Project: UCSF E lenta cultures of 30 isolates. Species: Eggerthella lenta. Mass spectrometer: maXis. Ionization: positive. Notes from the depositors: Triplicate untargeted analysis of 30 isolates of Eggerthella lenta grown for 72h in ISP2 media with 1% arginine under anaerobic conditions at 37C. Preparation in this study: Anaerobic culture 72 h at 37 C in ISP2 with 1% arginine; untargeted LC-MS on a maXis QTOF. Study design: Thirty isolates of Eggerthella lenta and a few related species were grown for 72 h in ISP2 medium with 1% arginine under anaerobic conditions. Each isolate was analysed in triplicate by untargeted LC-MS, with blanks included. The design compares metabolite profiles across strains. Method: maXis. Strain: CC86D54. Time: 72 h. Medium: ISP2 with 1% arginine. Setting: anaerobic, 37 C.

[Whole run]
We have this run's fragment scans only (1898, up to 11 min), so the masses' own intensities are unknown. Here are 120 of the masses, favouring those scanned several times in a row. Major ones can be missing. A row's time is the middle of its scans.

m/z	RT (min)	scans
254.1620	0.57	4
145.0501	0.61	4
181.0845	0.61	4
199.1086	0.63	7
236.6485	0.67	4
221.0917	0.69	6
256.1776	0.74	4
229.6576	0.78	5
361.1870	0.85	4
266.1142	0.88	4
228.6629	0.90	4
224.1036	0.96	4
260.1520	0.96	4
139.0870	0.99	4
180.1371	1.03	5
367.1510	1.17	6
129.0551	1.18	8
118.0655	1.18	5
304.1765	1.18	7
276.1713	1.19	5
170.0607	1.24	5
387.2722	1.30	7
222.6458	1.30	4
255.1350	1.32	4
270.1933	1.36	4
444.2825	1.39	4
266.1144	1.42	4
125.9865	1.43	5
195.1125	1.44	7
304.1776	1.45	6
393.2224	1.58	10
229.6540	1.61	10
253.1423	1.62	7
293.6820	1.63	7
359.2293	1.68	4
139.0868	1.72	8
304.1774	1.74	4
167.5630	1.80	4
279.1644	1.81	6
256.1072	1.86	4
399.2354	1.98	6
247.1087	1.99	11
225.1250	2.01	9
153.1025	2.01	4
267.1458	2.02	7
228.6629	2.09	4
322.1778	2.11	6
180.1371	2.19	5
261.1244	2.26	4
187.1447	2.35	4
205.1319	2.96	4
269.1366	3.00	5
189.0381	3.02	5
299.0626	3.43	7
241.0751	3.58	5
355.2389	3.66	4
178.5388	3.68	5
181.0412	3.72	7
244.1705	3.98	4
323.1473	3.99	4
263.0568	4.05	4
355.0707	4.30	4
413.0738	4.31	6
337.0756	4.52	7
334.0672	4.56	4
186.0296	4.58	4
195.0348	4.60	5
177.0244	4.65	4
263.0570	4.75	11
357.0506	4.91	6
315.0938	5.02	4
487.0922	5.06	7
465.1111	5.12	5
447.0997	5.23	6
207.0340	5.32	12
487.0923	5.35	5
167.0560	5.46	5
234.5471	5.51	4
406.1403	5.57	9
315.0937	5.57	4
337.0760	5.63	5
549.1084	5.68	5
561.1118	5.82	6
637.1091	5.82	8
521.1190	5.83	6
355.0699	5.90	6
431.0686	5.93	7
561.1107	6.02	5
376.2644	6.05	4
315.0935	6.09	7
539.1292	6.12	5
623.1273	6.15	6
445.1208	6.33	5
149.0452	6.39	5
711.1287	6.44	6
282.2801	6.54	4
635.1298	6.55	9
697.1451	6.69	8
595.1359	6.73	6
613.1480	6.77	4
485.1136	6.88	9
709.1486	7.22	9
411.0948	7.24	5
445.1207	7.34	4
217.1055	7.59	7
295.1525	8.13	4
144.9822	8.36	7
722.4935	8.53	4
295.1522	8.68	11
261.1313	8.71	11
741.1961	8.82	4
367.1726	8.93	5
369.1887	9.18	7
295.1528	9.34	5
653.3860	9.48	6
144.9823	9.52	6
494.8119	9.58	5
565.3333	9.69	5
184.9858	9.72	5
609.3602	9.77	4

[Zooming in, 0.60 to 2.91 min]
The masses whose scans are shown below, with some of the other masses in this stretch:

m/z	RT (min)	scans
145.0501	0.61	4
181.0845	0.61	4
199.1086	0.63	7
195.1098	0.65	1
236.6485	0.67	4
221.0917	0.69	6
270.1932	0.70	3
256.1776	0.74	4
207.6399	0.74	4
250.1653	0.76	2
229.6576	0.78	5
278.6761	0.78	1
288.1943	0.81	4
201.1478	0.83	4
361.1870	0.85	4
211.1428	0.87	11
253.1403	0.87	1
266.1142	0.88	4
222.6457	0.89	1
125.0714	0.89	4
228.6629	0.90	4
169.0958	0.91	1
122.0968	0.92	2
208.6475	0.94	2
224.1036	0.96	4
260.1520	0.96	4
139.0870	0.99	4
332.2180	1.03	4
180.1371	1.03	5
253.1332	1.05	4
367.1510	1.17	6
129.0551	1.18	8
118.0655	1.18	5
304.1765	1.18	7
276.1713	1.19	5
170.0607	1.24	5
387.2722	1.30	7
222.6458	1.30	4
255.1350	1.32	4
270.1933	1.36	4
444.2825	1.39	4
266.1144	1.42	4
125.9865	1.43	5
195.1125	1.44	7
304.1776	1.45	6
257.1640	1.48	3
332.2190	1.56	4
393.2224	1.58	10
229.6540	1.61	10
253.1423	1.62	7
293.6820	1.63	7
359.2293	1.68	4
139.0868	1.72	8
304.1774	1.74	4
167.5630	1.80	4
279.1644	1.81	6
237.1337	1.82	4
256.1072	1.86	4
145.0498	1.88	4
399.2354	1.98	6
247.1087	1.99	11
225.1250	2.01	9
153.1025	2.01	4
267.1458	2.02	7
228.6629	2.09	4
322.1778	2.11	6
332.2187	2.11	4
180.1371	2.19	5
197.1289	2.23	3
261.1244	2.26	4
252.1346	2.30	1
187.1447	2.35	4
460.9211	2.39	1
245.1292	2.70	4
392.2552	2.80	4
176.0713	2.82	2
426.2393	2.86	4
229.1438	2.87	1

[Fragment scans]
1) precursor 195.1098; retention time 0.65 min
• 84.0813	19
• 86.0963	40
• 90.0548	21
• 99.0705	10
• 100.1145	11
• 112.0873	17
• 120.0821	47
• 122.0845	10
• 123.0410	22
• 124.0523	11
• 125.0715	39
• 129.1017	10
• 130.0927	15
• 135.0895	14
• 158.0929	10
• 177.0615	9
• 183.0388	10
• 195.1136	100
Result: Mass differences fit C2H4O2 to 135.0895. Small ions: 90.0548 C3H8NO2+, 86.0963 C5H12N+, 84.0813 C5H10N+.

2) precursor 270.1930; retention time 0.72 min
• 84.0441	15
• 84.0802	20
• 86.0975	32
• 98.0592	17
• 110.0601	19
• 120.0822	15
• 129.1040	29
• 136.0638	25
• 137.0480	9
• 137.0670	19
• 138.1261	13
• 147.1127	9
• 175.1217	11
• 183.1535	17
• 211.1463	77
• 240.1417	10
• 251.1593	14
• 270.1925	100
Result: Tentative composition C12H24N5O2+. A better scan would help confirm this.

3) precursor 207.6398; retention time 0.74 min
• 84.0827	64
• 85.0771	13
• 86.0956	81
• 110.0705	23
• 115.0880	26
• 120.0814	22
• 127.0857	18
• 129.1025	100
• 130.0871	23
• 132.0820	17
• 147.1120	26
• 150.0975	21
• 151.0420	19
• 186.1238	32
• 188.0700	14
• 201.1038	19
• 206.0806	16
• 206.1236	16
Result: Not annotated.

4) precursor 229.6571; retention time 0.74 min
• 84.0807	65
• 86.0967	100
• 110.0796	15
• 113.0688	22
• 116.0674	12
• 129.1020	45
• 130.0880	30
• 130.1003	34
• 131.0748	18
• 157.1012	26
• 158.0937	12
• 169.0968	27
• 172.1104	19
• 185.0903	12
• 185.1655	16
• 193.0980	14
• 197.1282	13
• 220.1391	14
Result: No confident match or formula.

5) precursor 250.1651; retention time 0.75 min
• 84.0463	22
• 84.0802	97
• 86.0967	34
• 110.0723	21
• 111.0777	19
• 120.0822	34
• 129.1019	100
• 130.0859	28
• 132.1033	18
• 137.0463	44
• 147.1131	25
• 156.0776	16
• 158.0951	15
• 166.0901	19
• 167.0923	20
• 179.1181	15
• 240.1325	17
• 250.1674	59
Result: Small ions: 86.0967 C5H12N+, 84.0802 C5H10N+.

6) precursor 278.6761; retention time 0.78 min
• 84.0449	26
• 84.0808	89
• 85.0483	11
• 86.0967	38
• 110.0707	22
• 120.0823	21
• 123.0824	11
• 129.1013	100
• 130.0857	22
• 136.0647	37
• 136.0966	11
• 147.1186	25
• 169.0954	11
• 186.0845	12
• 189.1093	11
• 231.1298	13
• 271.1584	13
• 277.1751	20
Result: Not annotated.

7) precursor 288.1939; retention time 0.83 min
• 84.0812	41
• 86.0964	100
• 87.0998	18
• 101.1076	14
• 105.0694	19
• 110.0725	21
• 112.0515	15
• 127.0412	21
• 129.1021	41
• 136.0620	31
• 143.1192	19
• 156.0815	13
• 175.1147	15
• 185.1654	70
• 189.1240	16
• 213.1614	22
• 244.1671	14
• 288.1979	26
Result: Tentative composition C13H26N3O4+.
Assigned peaks:
  84.0812 C5H10N+
  86.0964 C5H12N+
  101.1076 C5H13N2+ (C8H13NO4 lost)
  105.0694 C8H9+
  112.0515 C4H6N3O+ (C9H20O3 lost)
  127.0412 C9H5N+•
  129.1021 C6H13N2O+ (C7H13NO3 lost)
  156.0815 C11H10N+
  185.1654 C10H21N2O+ (C3H5NO3 lost)
  189.1240 C8H17N2O3+ (C5H9NO lost)
  213.1614 C11H21N2O2+ (C2H5NO2 lost)

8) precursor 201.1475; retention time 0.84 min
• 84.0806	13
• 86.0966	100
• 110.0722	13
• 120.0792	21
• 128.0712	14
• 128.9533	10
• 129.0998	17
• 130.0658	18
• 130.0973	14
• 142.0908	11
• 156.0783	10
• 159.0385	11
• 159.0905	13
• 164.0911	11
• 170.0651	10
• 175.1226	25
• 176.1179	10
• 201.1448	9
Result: Small ions: 130.0973 C5H12N3O+, 128.0712 C6H10NO2+.

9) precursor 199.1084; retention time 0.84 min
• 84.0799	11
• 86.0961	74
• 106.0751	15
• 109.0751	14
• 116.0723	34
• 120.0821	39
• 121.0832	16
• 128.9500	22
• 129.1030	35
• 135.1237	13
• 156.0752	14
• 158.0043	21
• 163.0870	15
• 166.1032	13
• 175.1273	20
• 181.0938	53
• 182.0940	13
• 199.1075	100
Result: Likely formula C9H14N2O3 ([M+H]+, ion C9H15N2O3+).

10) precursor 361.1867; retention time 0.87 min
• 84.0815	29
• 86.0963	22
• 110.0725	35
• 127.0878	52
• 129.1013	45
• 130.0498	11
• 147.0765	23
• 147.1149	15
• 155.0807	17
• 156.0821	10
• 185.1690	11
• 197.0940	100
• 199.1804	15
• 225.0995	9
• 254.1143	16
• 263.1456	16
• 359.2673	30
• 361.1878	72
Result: Small ions: 156.0821 C11H10N+, 147.0765 C5H11N2O3+, 130.0498 C5H8NO3+, 127.0878 C6H11N2O+, 86.0963 C5H12N+, 84.0815 C5H10N+.

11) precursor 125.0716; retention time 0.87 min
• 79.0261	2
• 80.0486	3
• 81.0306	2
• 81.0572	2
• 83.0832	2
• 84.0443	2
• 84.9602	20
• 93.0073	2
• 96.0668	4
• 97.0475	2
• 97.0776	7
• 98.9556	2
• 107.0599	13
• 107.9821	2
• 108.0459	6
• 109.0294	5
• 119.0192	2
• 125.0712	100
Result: The ion is C6H9N2O+. A better scan would help confirm this.

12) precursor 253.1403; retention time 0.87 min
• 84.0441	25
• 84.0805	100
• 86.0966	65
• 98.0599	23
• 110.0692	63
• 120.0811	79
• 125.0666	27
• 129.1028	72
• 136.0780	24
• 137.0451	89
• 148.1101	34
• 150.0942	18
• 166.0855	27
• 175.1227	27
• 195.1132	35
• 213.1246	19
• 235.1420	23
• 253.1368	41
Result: Small ions: 129.1028 C6H13N2O+, 86.0966 C5H12N+, 84.0805 C5H10N+.

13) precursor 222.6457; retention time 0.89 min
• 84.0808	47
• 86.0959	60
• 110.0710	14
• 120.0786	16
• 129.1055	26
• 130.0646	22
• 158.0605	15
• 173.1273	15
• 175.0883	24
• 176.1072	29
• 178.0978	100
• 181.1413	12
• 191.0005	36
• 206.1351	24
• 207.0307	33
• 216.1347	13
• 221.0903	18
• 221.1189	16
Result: No annotation.

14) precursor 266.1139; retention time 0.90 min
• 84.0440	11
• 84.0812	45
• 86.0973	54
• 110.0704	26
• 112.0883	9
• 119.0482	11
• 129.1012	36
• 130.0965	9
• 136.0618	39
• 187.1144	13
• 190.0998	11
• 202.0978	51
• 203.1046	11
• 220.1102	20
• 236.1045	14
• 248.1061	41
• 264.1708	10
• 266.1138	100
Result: Tentative composition C12H16N3O4+.

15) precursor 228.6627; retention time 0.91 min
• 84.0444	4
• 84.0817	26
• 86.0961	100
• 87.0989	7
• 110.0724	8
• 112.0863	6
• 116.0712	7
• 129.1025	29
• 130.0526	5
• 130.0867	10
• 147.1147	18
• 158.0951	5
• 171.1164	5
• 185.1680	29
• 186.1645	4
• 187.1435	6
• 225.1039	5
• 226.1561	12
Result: No annotation.

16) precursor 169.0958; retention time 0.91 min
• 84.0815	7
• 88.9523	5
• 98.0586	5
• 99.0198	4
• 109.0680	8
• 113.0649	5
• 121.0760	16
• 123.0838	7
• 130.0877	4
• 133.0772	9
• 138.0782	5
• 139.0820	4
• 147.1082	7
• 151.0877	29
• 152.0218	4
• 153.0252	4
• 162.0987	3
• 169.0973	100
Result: Small ions: 121.0760 C7H9N2+, 84.0815 C5H10N+.

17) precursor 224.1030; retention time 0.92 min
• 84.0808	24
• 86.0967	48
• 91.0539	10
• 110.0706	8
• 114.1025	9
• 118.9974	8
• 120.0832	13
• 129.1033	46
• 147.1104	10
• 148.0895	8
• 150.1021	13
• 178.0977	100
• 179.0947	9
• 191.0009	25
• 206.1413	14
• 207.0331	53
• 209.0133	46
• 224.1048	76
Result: Likely formula C10H13N3O3 ([M+H]+, ion C10H14N3O3+).

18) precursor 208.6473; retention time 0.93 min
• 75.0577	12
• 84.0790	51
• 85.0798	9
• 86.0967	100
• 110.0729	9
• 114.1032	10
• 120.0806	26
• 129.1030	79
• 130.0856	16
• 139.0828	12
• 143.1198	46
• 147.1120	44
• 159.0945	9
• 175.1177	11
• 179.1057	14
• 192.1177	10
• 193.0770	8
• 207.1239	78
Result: Unknown.

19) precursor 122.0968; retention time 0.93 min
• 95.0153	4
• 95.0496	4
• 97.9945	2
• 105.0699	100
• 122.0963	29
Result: The ion is C8H12N+. Class: Benzene and substituted derivatives. A better scan would help confirm this.
Assigned peaks:
  105.0699 C8H9+ (NH3 lost)
  122.0963 precursor

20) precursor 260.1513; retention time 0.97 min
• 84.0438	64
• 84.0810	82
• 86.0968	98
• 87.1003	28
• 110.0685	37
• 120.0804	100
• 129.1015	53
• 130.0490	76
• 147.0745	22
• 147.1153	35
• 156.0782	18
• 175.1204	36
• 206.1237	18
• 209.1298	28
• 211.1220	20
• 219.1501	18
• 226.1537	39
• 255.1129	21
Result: Tentative composition C12H22NO5+. The call may need more than this one scan.

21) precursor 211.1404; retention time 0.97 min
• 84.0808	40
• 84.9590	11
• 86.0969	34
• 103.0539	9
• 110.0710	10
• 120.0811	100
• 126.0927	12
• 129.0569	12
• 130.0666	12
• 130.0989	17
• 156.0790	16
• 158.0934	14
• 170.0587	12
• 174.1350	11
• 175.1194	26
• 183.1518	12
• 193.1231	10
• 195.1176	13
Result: Mass differences fit 2 H2O to 175.1194. Small ions: 86.0969 C5H12N+, 84.0808 C5H10N+.

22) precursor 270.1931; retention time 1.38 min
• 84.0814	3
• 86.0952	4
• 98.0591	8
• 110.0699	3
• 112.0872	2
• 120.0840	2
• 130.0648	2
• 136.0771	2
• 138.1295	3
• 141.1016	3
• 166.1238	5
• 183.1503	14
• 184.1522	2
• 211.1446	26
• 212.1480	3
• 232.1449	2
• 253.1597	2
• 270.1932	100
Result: Likely formula C12H23N5O2 ([M+H]+, ion C12H24N5O2+). Class: Carboxylic acids and derivatives.
Possible structures for C12H23N5O2 [M+H]+ (probability):
  0.49 cyclo(L-Leu-Arg), CC(C)CC1NC(=O)C(CCCNC(=N)N)NC1=O
  0.08 CCC(C)C1NC(=O)C(CCCNC(=N)N)NC1=O (in silico)
  0.43 something else
Assigned peaks:
  84.0814 C5H10N+ (C7H14N4O2 lost)
  112.0872 C5H10N3+ (C7H14N2O2 lost)
  130.0648 C9H8N+
  141.1016 C7H13N2O+ (C5H11N3O lost)
  166.1238 C10H16NO+ (C2H8N4O lost)
  183.1503 C10H19N2O+ (C2H5N3O lost)
  211.1446 C11H19N2O2+ (CH5N3 lost)
  270.1932 precursor

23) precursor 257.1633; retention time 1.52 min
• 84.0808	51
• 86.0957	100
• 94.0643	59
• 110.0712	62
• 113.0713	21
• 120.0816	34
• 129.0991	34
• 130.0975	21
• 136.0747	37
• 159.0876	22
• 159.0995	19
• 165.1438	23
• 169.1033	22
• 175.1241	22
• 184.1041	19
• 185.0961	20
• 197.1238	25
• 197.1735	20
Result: Small ions: 120.0816 C8H10N+, 113.0713 C5H9N2O+, 86.0957 C5H12N+, 84.0808 C5H10N+.

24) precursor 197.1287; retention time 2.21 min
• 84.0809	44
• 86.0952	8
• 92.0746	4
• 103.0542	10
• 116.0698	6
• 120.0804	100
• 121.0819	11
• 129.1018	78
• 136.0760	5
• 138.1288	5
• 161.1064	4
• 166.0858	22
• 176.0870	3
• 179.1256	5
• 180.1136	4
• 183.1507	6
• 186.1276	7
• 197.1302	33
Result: The ion is C10H17N2O2+.
Possible structures for C10H16N2O2 [M+H]+ (probability):
  0.15 N-(2-oxoazepan-3-yl)but-2-enamide, CC=CC(=O)NC1CCCCNC1=O
  0.85 something else
Assigned peaks:
  84.0809 C5H10N+ (C5H7NO2 lost)
  103.0542 C8H7+
  120.0804 C8H10N+ (C2H7NO2 lost)
  129.1018 C6H13N2O+ (C4H4O lost)
  136.0760 C8H10NO+ (C2H7NO lost)
  138.1288 C9H16N+ (CHNO2 lost)
  166.0858 C9H12NO2+ (CH5N lost)
  197.1302 precursor

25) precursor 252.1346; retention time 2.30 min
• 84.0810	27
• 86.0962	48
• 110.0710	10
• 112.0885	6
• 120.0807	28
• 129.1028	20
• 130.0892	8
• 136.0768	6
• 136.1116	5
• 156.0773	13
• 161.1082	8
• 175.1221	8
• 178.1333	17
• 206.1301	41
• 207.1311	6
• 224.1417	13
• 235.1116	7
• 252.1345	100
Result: Likely formula C12H17N3O3 ([M+H]+, ion C12H18N3O3+). Class: Carboxylic acids and derivatives.
Assigned peaks:
  84.0810 C5H10N+ (C7H8N2O3 lost)
  86.0962 C5H12N+ (C7H6N2O3 lost)
  110.0710 C5H8N3+ (C7H10O3 lost)
  120.0807 C8H10N+ (C4H8N2O3 lost)
  129.1028 C6H13N2O+ (C6H5NO2 lost)
  136.0768 C8H10NO+ (C4H8N2O2 lost)
  136.1116 C9H14N+ (C3H4N2O3 lost)
  156.0773 C6H10N3O2+ (C6H8O lost)
  161.1082 C10H13N2+ (C2H5NO3 lost)
  178.1333 C10H16N3+ (C2H2O3 lost)
  206.1301 C11H16N3O+ (CH2O2 lost)
  252.1345 precursor

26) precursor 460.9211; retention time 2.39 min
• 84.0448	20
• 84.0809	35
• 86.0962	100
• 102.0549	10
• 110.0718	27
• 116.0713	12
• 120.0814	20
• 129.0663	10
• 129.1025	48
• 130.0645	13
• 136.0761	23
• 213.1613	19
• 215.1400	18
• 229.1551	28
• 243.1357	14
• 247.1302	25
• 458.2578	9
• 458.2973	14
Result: Small ions: 130.0645 C9H8N+, 120.0814 C8H10N+, 116.0713 C5H10NO2+, 102.0549 C4H8NO2+, 86.0962 C5H12N+, 84.0809 C5H10N+, 84.0448 C4H6NO+.

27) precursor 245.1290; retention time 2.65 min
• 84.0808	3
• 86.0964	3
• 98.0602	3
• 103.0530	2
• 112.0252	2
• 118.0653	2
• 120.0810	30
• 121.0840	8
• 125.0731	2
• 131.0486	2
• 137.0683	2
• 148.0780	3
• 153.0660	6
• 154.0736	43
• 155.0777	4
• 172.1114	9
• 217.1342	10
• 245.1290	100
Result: The ion is C14H17N2O2+. Class: Carboxylic acids and derivatives.
Assigned peaks:
  84.0808 C5H10N+ (C9H7NO2 lost)
  86.0964 C5H12N+ (C9H5NO2 lost)
  98.0602 C5H8NO+ (C9H9NO lost)
  118.0653 C8H8N+ (C6H9NO2 lost)
  120.0810 C8H10N+ (C6H7NO2 lost)
  131.0486 C9H7O+ (C5H10N2O lost)
  153.0660 C7H9N2O2+ (C7H8 lost)
  154.0736 C7H10N2O2+•
  172.1114 C12H14N+ (C2H3NO2 lost)
  217.1342 C13H17N2O+ (CO lost)
  245.1290 precursor

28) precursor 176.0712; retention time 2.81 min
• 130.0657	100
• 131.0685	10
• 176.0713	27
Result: Likely formula C10H9NO2 ([M+H]+, ion C10H10NO2+).
Possible structures for C10H9NO2 [M+H]+ (probability):
  0.34 Indole-3-acetic acid, O=C(O)Cc1c[nH]c2ccccc12
  0.66 something else
Assigned peaks:
  130.0657 C9H8N+ (CH2O2 lost)
  176.0713 precursor

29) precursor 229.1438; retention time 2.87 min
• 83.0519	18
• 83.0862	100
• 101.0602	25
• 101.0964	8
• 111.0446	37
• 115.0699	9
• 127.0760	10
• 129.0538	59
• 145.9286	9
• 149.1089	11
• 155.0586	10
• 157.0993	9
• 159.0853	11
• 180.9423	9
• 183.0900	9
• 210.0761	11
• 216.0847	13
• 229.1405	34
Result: The ion is C12H21O4+.
Possible structures for C12H20O4 [M+H]+ (probability):
  0.18 1,8-dioxacyclotetradecane-2,7-dione, O=C1CCCCC(=O)OCCCCCCO1
  0.03 4-methyl-1,7-dioxacyclotridecane-8,12-dione, CC1CCOCC(=O)CCCC(=O)OCC1
  0.79 something else
Assigned peaks:
  83.0862 C6H11+ (C6H10O4 lost)
  101.0602 C5H9O2+ (C7H12O2 lost)
  101.0964 C6H13O+ (C6H8O3 lost)
  111.0446 C6H7O2+ (C6H14O2 lost)
  127.0760 C7H11O2+ (C5H10O2 lost)

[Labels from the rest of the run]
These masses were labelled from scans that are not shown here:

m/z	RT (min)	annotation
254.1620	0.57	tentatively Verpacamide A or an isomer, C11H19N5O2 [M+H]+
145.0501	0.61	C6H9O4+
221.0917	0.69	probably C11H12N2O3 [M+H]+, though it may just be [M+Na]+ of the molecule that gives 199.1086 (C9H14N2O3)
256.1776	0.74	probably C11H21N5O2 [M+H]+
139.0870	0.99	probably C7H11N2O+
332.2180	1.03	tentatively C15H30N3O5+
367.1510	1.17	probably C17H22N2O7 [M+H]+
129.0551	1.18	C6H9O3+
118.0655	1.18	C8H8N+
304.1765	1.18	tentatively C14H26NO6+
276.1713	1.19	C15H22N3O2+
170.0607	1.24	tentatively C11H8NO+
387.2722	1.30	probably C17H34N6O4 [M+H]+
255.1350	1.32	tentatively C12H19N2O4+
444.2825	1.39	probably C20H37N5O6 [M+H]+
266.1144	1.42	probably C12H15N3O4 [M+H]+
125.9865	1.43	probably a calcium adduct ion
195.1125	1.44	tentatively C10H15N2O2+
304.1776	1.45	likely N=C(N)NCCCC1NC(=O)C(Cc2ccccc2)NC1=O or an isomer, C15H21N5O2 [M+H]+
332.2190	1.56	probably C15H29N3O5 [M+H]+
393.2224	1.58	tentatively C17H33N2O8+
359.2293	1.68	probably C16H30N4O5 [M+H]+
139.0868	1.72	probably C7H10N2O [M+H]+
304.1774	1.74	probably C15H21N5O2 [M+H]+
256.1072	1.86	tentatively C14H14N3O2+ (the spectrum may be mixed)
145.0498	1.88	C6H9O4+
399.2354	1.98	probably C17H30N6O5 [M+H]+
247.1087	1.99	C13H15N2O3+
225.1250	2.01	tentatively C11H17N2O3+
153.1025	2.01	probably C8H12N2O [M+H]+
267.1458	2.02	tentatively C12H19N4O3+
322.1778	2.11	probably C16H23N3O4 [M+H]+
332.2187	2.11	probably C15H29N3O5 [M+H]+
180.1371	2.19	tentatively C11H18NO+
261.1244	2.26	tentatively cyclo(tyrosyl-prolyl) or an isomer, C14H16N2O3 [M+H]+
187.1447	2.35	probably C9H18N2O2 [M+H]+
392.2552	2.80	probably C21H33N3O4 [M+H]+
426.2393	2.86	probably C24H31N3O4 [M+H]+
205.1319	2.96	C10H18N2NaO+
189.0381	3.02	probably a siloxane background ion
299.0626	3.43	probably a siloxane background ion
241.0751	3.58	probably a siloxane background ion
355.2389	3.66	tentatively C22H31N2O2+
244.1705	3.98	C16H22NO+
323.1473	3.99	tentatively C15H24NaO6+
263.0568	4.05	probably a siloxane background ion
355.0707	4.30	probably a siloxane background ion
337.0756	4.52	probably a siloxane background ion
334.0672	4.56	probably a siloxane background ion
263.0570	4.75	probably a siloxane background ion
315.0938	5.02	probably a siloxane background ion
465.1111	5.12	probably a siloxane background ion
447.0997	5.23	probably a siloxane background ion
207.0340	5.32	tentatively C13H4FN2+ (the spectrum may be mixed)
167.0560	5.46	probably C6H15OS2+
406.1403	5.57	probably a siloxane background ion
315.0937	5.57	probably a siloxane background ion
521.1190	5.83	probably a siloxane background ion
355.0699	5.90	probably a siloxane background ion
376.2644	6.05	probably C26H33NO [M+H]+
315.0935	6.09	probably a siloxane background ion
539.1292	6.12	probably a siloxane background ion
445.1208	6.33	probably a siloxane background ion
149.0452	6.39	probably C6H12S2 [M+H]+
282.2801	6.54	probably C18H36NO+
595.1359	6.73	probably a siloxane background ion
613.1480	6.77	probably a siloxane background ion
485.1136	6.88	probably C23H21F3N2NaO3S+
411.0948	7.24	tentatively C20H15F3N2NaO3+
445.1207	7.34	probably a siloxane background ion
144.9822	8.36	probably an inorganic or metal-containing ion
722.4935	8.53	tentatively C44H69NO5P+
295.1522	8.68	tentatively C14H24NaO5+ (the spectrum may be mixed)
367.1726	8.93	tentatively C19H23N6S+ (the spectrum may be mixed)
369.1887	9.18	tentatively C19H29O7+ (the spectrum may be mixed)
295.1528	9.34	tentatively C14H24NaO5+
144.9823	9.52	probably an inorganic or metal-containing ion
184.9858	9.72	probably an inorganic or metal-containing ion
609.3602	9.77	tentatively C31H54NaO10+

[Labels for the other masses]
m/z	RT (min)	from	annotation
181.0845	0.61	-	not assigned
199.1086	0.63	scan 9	probably C9H14N2O3 [M+H]+
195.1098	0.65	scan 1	not assigned
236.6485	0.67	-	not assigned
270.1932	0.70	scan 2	tentatively C12H24N5O2+
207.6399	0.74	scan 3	not assigned
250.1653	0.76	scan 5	not assigned
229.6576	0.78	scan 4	not assigned
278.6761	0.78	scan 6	not assigned
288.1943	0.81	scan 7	tentatively C13H26N3O4+
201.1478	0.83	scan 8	not assigned
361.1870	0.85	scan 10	not assigned
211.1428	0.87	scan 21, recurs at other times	not assigned (perhaps background, or a peak's tail)
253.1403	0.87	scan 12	not assigned
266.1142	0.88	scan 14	tentatively C12H16N3O4+
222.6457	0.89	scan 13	not assigned
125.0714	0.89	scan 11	probably C6H9N2O+
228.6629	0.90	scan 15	not assigned
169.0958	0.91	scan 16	not assigned
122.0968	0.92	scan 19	probably C8H12N+
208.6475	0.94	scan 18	not assigned
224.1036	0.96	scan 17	probably C10H13N3O3 [M+H]+
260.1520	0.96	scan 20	tentatively C12H22NO5+
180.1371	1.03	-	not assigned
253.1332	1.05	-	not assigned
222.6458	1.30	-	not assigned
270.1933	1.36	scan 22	probably C12H23N5O2 [M+H]+
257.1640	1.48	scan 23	not assigned
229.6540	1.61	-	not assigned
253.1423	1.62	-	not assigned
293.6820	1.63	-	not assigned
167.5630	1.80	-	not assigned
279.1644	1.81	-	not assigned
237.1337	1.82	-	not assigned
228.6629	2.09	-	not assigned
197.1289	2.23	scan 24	C10H17N2O2+
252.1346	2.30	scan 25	probably C12H17N3O3 [M+H]+
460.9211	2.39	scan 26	not assigned
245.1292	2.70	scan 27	C14H17N2O2+
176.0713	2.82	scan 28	probably C10H9NO2 [M+H]+
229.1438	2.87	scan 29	C12H21O4+
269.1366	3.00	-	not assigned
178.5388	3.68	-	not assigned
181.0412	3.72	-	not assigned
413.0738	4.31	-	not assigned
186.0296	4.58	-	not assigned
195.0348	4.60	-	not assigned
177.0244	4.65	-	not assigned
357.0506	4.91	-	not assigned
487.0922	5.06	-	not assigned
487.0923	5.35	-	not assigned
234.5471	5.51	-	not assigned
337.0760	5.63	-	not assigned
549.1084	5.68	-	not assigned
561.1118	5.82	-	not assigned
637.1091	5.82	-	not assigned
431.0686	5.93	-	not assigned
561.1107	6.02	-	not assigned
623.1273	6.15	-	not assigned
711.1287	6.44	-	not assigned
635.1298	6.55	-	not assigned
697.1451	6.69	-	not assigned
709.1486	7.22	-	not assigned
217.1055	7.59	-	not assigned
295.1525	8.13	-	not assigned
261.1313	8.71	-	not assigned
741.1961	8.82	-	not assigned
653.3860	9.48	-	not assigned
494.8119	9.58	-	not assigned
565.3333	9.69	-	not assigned